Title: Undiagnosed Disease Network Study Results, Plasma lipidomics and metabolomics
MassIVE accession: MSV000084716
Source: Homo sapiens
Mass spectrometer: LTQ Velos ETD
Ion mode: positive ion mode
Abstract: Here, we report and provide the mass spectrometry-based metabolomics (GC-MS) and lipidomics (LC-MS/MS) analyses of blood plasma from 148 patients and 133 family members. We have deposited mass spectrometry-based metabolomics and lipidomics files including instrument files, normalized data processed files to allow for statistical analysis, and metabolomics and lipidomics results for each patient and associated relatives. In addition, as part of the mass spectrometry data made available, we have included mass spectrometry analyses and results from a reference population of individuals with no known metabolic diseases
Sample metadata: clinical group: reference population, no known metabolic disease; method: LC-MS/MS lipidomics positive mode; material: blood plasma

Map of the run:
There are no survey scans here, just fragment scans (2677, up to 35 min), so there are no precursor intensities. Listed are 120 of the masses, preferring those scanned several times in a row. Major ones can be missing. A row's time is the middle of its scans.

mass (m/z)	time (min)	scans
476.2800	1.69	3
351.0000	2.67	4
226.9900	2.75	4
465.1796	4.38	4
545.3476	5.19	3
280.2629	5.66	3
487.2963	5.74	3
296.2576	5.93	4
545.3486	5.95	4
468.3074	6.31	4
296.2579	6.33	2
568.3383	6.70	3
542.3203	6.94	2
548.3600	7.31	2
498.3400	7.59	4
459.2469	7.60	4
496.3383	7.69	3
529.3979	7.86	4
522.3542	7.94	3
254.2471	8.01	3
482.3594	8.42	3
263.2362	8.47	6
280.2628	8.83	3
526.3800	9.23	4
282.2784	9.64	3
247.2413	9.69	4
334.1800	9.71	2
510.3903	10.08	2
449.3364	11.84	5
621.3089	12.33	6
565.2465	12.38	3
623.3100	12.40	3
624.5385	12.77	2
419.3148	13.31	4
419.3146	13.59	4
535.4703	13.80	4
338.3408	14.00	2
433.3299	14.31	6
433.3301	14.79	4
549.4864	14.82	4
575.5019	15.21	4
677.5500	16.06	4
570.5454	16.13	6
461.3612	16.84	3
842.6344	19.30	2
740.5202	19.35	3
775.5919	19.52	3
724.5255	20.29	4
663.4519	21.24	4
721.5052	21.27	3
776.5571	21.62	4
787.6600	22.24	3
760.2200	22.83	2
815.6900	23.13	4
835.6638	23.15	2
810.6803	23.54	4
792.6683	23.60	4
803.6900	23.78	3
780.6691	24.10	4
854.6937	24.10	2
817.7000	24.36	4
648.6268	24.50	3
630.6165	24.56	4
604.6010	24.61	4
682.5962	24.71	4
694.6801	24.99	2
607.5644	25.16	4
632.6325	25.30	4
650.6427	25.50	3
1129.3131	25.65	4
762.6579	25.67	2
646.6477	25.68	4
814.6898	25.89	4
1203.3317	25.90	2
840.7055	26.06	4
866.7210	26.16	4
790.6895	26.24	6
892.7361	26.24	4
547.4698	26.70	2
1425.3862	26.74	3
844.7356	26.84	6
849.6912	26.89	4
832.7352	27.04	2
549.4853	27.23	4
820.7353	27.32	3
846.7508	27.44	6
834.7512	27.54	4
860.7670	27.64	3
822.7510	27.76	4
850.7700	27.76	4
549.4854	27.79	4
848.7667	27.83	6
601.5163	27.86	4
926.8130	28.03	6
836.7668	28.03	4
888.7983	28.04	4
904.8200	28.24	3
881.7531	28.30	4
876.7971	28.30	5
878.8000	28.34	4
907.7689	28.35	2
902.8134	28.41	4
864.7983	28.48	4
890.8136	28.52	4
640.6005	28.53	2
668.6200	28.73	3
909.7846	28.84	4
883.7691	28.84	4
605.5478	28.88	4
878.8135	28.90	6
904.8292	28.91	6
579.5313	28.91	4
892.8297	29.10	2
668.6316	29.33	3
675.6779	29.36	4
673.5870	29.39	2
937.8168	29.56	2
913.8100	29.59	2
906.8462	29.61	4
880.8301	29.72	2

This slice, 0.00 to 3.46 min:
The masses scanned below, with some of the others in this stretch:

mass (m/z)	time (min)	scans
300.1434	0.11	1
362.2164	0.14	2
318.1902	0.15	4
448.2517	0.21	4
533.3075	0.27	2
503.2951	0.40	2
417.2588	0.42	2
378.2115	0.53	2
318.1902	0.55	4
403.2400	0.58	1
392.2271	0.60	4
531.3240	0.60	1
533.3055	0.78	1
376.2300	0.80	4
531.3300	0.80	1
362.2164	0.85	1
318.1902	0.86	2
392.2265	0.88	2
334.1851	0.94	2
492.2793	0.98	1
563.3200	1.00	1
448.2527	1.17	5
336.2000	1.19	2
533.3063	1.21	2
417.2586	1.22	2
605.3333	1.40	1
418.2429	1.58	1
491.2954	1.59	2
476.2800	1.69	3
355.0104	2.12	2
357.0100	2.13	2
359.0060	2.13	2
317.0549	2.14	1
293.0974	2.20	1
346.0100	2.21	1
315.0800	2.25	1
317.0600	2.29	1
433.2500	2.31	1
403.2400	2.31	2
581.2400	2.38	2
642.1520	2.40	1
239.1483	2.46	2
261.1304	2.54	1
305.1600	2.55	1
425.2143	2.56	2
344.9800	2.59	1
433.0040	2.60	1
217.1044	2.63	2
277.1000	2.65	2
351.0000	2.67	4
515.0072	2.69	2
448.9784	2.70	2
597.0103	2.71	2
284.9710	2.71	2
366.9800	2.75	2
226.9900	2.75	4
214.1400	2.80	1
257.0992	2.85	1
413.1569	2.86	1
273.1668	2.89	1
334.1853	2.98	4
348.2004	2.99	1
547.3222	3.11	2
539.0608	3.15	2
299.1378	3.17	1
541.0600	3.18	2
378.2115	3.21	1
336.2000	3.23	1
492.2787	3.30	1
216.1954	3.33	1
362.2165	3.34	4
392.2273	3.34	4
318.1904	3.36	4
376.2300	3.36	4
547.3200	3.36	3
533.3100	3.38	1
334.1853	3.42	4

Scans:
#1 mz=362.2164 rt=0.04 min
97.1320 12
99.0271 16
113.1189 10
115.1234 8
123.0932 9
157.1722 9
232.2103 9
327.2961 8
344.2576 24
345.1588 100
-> Composition C17H32NO7+; not identified further. This scan alone may not settle the call. Some main peaks are unassigned, so the spectrum may be mixed.

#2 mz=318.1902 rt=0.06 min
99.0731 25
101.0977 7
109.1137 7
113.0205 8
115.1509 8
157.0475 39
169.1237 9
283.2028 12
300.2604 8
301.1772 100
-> Composition C15H28NO6+; not identified further. This scan alone may not settle the call. Some main peaks are unassigned, so the spectrum may be mixed.

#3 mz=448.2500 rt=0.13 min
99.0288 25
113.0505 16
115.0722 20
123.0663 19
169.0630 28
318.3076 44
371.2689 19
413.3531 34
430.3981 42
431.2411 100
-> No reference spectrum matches. No formula scored well. Low-mass fragments fit 123.0663 C5H7N4+.

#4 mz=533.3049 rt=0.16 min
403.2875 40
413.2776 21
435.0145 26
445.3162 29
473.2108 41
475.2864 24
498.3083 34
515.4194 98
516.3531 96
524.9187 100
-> Best ion formula, uncertain: C28H46NaO8+. This scan alone may not settle the call. Some main peaks are unassigned, so the spectrum may be mixed.

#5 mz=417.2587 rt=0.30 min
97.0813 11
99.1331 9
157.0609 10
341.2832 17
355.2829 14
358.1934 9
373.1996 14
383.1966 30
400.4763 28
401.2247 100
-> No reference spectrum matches. No formula scored well. Low-mass fragments fit 157.0609 C6H9N2O3+.

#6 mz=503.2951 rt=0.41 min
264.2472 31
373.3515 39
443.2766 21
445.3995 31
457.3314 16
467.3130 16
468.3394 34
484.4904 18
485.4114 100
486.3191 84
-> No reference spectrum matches. No formula scored well.

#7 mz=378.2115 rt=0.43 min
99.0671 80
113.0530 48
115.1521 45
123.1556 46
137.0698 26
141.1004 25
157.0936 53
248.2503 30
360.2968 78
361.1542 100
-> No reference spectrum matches. No formula scored well.

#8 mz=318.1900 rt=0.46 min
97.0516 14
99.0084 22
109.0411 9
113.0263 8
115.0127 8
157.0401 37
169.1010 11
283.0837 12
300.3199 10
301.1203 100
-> Composition C15H28NO6+; not identified further. This scan alone may not settle the call. Some main peaks are unassigned, so the spectrum may be mixed.

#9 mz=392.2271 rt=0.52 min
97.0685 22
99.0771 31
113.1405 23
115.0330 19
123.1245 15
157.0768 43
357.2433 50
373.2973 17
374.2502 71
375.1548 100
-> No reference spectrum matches. No formula scored well.

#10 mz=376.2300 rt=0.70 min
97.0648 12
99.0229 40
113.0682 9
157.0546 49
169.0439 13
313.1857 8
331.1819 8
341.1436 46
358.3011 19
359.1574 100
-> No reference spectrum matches. No formula scored well. Low-mass fragments fit 97.0648 C6H9O+.

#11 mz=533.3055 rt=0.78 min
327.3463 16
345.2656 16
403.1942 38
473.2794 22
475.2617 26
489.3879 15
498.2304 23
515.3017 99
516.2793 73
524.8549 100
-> Best ion formula, uncertain: C28H46NaO8+. This scan alone may not settle the call. Some main peaks are unassigned, so the spectrum may be mixed.

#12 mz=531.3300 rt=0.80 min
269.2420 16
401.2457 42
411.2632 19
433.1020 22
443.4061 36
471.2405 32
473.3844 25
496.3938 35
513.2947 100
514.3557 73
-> Best ion formula, uncertain: C31H47O7+. Some main peaks are unassigned, so the spectrum may be mixed.

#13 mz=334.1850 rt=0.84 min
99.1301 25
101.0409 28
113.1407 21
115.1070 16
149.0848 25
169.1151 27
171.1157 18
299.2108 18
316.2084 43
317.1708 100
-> Best ion formula, uncertain: C15H28NO7+. This scan alone may not settle the call. Some main peaks are unassigned, so the spectrum may be mixed.

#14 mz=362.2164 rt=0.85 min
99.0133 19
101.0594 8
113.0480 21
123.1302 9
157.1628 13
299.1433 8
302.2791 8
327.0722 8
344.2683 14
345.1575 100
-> Composition C17H32NO7+; not identified further. This scan alone may not settle the call. Some main peaks are unassigned, so the spectrum may be mixed.

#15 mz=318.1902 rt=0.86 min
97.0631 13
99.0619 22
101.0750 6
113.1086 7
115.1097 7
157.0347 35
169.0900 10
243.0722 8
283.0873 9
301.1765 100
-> Composition C15H28NO6+; not identified further. This scan alone may not settle the call. Some main peaks are unassigned, so the spectrum may be mixed.

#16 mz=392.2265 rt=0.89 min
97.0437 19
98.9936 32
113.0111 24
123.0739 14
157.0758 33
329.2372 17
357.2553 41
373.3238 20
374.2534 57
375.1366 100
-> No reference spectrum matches. No formula scored well. Low-mass fragments fit 157.0758 C10H9N2+.

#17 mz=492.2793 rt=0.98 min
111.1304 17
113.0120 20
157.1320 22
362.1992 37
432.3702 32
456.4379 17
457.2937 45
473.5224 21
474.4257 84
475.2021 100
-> Composition C23H42NO10+; not identified further. This scan alone may not settle the call. Some main peaks are unassigned, so the spectrum may be mixed.

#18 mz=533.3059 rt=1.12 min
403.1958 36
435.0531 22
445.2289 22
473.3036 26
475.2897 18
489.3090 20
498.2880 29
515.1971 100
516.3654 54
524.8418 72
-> Best ion formula, uncertain: C28H46NaO8+. This scan alone may not settle the call. Some main peaks are unassigned, so the spectrum may be mixed.

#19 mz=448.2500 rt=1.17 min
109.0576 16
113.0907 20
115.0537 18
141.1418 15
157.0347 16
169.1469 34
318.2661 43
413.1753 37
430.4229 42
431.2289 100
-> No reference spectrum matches. No formula scored well. Low-mass fragments fit 115.0537 C9H7+.

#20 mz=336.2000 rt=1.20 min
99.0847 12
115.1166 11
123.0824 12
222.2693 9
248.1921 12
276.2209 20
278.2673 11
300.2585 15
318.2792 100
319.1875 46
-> Best ion formula, uncertain: C15H30NO7+. This ion alone may not settle the call. Some main peaks are unassigned, so the spectrum may be mixed.

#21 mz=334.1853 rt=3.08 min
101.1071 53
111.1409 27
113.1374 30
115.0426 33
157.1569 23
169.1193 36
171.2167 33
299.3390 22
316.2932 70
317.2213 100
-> Composition C15H28NO7+; not identified further. This scan alone may not settle the call. Some main peaks are unassigned, so the spectrum may be mixed.

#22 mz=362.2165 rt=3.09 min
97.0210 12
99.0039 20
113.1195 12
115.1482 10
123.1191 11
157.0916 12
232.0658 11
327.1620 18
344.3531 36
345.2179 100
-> Composition C17H32NO7+; not identified further. This scan alone may not settle the call.

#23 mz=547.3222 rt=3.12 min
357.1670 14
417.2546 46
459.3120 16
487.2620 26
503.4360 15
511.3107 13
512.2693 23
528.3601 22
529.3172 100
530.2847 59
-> Best ion formula, uncertain: C29H48NaO8+.

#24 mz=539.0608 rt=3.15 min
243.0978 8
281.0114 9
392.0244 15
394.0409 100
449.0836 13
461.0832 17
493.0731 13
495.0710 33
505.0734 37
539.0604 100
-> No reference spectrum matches. No formula scored well. Neutral losses: H2S to 505.0734, CO2 to 495.0710.

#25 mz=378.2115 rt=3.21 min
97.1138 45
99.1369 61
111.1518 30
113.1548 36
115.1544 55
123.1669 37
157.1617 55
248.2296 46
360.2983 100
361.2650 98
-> Best ion formula, uncertain: C17H32NO8+. This scan alone may not settle the call. Some main peaks are unassigned, so the spectrum may be mixed.

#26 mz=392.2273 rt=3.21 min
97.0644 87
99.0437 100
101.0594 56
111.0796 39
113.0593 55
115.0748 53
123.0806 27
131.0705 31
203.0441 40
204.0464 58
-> Best ion formula, uncertain: C18H34NO8+. Confidence 0.64.
Peaks:
97.0644 C6H9O+
99.0437 C5H7O2+
101.0594 C5H9O2+
111.0796 C7H11O+
113.0593 C6H9O2+
115.0748 C6H11O2+
123.0806 C8H11O+
131.0705 C6H11O3+

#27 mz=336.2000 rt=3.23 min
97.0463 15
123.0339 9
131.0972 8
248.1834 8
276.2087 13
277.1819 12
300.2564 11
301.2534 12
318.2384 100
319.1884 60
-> Best ion formula, uncertain: C15H30NO7+. This ion alone may not settle the call. Some main peaks are unassigned, so the spectrum may be mixed.

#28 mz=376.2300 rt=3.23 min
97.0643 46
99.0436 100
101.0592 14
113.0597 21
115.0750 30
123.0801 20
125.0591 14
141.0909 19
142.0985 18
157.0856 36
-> Best ion formula, uncertain: C18H34NO7+. This scan alone may not settle the call. Confidence 0.70.
Peaks:
97.0643 C6H9O+
99.0436 C5H7O2+
101.0592 C5H9O2+
113.0597 C6H9O2+
115.0750 C6H11O2+
123.0801 C8H11O+
125.0591 C7H9O2+
141.0909 C8H13O2+
157.0856 C8H13O3+

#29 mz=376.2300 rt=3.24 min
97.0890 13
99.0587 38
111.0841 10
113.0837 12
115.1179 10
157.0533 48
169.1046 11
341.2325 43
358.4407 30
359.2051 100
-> Best ion formula, uncertain: C18H34NO7+. This scan alone may not settle the call.

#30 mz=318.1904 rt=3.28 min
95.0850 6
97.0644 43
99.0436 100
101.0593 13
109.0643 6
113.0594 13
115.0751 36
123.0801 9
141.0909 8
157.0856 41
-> Ion C15H28NO6+, likely [M+NH4]+ of C15H24O6; structure open. Confidence 0.88.
Structure candidates for C15H24O6 [M+NH4]+, most likely first:
CC=COC1C(C2COC(C)(C)O2)OC2OC(C)(C)OC21 0.11
not listed 0.89
Peaks:
95.0850 C7H11+
97.0644 C6H9O+
99.0436 C5H7O2+
101.0593 C5H9O2+
109.0643 C7H9O+
113.0594 C6H9O2+
115.0751 C6H11O2+
123.0801 C8H11O+
141.0909 C8H13O2+
157.0856 C8H13O3+

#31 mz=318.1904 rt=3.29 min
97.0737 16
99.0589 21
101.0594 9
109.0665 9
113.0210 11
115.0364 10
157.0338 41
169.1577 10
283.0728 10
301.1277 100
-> Composition C15H28NO6+; not identified further. This scan alone may not settle the call. Some main peaks are unassigned, so the spectrum may be mixed.

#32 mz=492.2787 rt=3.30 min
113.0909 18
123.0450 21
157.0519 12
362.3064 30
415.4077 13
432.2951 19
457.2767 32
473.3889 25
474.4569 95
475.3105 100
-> Composition C23H42NO10+; not identified further. This scan alone may not settle the call. Some main peaks are unassigned, so the spectrum may be mixed.

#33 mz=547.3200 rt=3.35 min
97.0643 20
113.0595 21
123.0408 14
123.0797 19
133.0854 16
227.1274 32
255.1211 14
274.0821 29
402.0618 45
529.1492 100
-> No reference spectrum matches. No formula scored well. Low-mass fragments fit 113.0595 C6H9O2+.

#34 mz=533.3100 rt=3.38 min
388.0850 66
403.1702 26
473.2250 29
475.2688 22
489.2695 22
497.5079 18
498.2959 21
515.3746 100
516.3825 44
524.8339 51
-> Best ion formula, uncertain: C30H45O8+. This scan alone may not settle the call. Some main peaks are unassigned, so the spectrum may be mixed.

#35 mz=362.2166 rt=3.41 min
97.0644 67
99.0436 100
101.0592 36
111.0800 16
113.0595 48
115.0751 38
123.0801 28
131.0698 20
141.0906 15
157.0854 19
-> Ion C17H32NO7+, likely [M+NH4]+ of C17H28O7; structure open. Confidence 0.78.
Peaks:
97.0644 C6H9O+
99.0436 C5H7O2+
101.0592 C5H9O2+
111.0800 C7H11O+
113.0595 C6H9O2+
115.0751 C6H11O2+
123.0801 C8H11O+
131.0698 C6H11O3+
141.0906 C8H13O2+
157.0854 C8H13O3+

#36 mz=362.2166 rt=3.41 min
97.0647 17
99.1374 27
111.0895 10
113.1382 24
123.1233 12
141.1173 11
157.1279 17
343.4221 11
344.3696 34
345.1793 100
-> Composition C17H32NO7+; not identified further. This scan alone may not settle the call.

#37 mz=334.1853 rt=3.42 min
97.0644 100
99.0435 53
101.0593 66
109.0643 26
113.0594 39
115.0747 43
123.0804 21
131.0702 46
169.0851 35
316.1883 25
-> Ion C15H28NO7+, likely [M+NH4]+ of C15H24O7; structure open. This scan alone may not settle the call. Confidence 0.75.
Peaks:
97.0644 C6H9O+
99.0435 C5H7O2+
101.0593 C5H9O2+
109.0643 C7H9O+
113.0594 C6H9O2+
115.0747 C6H11O2+
123.0804 C8H11O+
131.0702 C6H11O3+
169.0851 C9H13O3+

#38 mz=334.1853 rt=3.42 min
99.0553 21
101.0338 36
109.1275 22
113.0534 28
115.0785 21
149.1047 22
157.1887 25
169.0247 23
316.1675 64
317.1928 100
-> Composition C15H28NO7+; not identified further. This scan alone may not settle the call. Some main peaks are unassigned, so the spectrum may be mixed.

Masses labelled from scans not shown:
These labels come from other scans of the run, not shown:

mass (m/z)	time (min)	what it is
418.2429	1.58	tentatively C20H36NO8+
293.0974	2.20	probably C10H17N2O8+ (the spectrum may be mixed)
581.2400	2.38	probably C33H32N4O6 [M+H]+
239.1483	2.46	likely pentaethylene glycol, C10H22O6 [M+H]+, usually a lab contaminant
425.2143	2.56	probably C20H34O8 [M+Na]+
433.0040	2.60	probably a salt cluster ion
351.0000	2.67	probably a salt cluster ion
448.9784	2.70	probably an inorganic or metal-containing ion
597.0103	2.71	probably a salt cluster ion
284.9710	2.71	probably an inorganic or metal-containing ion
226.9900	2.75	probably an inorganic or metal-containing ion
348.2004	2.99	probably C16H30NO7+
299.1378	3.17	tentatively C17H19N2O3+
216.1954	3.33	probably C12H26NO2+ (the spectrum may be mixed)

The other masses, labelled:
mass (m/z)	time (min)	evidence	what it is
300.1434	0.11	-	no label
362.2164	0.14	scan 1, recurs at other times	probably C17H32NO7+ (the spectrum may be mixed) (perhaps background, or a peak's tail)
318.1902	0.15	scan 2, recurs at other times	probably C15H28NO6+ (the spectrum may be mixed) (perhaps background, or a peak's tail)
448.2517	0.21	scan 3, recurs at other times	no label (perhaps background, or a peak's tail)
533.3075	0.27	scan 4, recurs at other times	tentatively C28H46NaO8+ (the spectrum may be mixed) (perhaps background, or a peak's tail)
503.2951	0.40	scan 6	no label
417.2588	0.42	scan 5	no label
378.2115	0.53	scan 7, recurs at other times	no label (perhaps background, or a peak's tail)
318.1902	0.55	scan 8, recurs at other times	probably C15H28NO6+ (the spectrum may be mixed) (perhaps background, or a peak's tail)
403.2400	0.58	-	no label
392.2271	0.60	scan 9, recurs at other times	no label (perhaps background, or a peak's tail)
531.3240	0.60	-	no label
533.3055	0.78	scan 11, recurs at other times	tentatively C28H46NaO8+ (the spectrum may be mixed) (perhaps background, or a peak's tail)
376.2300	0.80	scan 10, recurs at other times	no label (perhaps background, or a peak's tail)
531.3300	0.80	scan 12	tentatively C31H47O7+ (the spectrum may be mixed)
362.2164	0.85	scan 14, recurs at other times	probably C17H32NO7+ (the spectrum may be mixed) (perhaps background, or a peak's tail)
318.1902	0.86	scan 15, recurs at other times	probably C15H28NO6+ (the spectrum may be mixed) (perhaps background, or a peak's tail)
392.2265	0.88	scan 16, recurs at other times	no label (perhaps background, or a peak's tail)
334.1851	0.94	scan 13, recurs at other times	tentatively C15H28NO7+ (the spectrum may be mixed) (perhaps background, or a peak's tail)
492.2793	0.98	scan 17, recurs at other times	probably C23H42NO10+ (the spectrum may be mixed) (perhaps background, or a peak's tail)
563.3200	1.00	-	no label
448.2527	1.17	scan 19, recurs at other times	no label (perhaps background, or a peak's tail)
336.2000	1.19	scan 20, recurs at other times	tentatively C15H30NO7+ (the spectrum may be mixed) (perhaps background, or a peak's tail)
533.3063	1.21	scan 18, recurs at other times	tentatively C28H46NaO8+ (the spectrum may be mixed) (perhaps background, or a peak's tail)
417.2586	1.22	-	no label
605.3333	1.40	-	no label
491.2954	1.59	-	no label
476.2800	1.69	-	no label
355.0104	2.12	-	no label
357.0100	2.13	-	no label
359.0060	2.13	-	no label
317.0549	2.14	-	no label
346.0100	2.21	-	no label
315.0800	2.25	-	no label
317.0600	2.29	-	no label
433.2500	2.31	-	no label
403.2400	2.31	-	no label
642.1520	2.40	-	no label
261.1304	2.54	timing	probably [M+Na]+ of the molecule that gives 239.1483 (likely pentaethylene glycol), usually a lab contaminant
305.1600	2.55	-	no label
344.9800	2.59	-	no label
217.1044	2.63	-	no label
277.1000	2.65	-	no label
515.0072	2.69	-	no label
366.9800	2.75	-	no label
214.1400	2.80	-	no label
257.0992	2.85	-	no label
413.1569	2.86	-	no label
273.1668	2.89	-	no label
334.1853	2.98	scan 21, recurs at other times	probably C15H28NO7+ (the spectrum may be mixed) (perhaps background, or a peak's tail)
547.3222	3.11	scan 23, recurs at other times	tentatively C29H48NaO8+ (perhaps background, or a peak's tail)
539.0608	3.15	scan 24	no label
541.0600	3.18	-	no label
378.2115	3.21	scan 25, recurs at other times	tentatively C17H32NO8+ (the spectrum may be mixed) (perhaps background, or a peak's tail)
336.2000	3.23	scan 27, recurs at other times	tentatively C15H30NO7+ (the spectrum may be mixed) (perhaps background, or a peak's tail)
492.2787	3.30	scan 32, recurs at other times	probably C23H42NO10+ (the spectrum may be mixed) (perhaps background, or a peak's tail)
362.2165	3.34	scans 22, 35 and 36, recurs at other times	probably C17H28O7 [M+NH4]+ (perhaps background, or a peak's tail)
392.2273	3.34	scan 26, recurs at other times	tentatively C18H34NO8+ (perhaps background, or a peak's tail)
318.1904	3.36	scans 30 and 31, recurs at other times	probably C15H24O6 [M+NH4]+ (perhaps background, or a peak's tail)
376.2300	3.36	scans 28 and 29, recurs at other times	tentatively C18H34NO7+ (perhaps background, or a peak's tail)
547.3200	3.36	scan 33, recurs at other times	no label (perhaps background, or a peak's tail)
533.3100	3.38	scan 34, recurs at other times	tentatively C30H45O8+ (the spectrum may be mixed) (perhaps background, or a peak's tail)
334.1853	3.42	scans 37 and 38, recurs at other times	probably C15H24O7 [M+NH4]+ (perhaps background, or a peak's tail)

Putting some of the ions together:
- At 2.46 min, 2 masses probably come from one molecule, likely pentaethylene glycol (C10H22O6), usually a lab contaminant: 239.1483 [M+H]+ and 261.1304 [M+Na]+.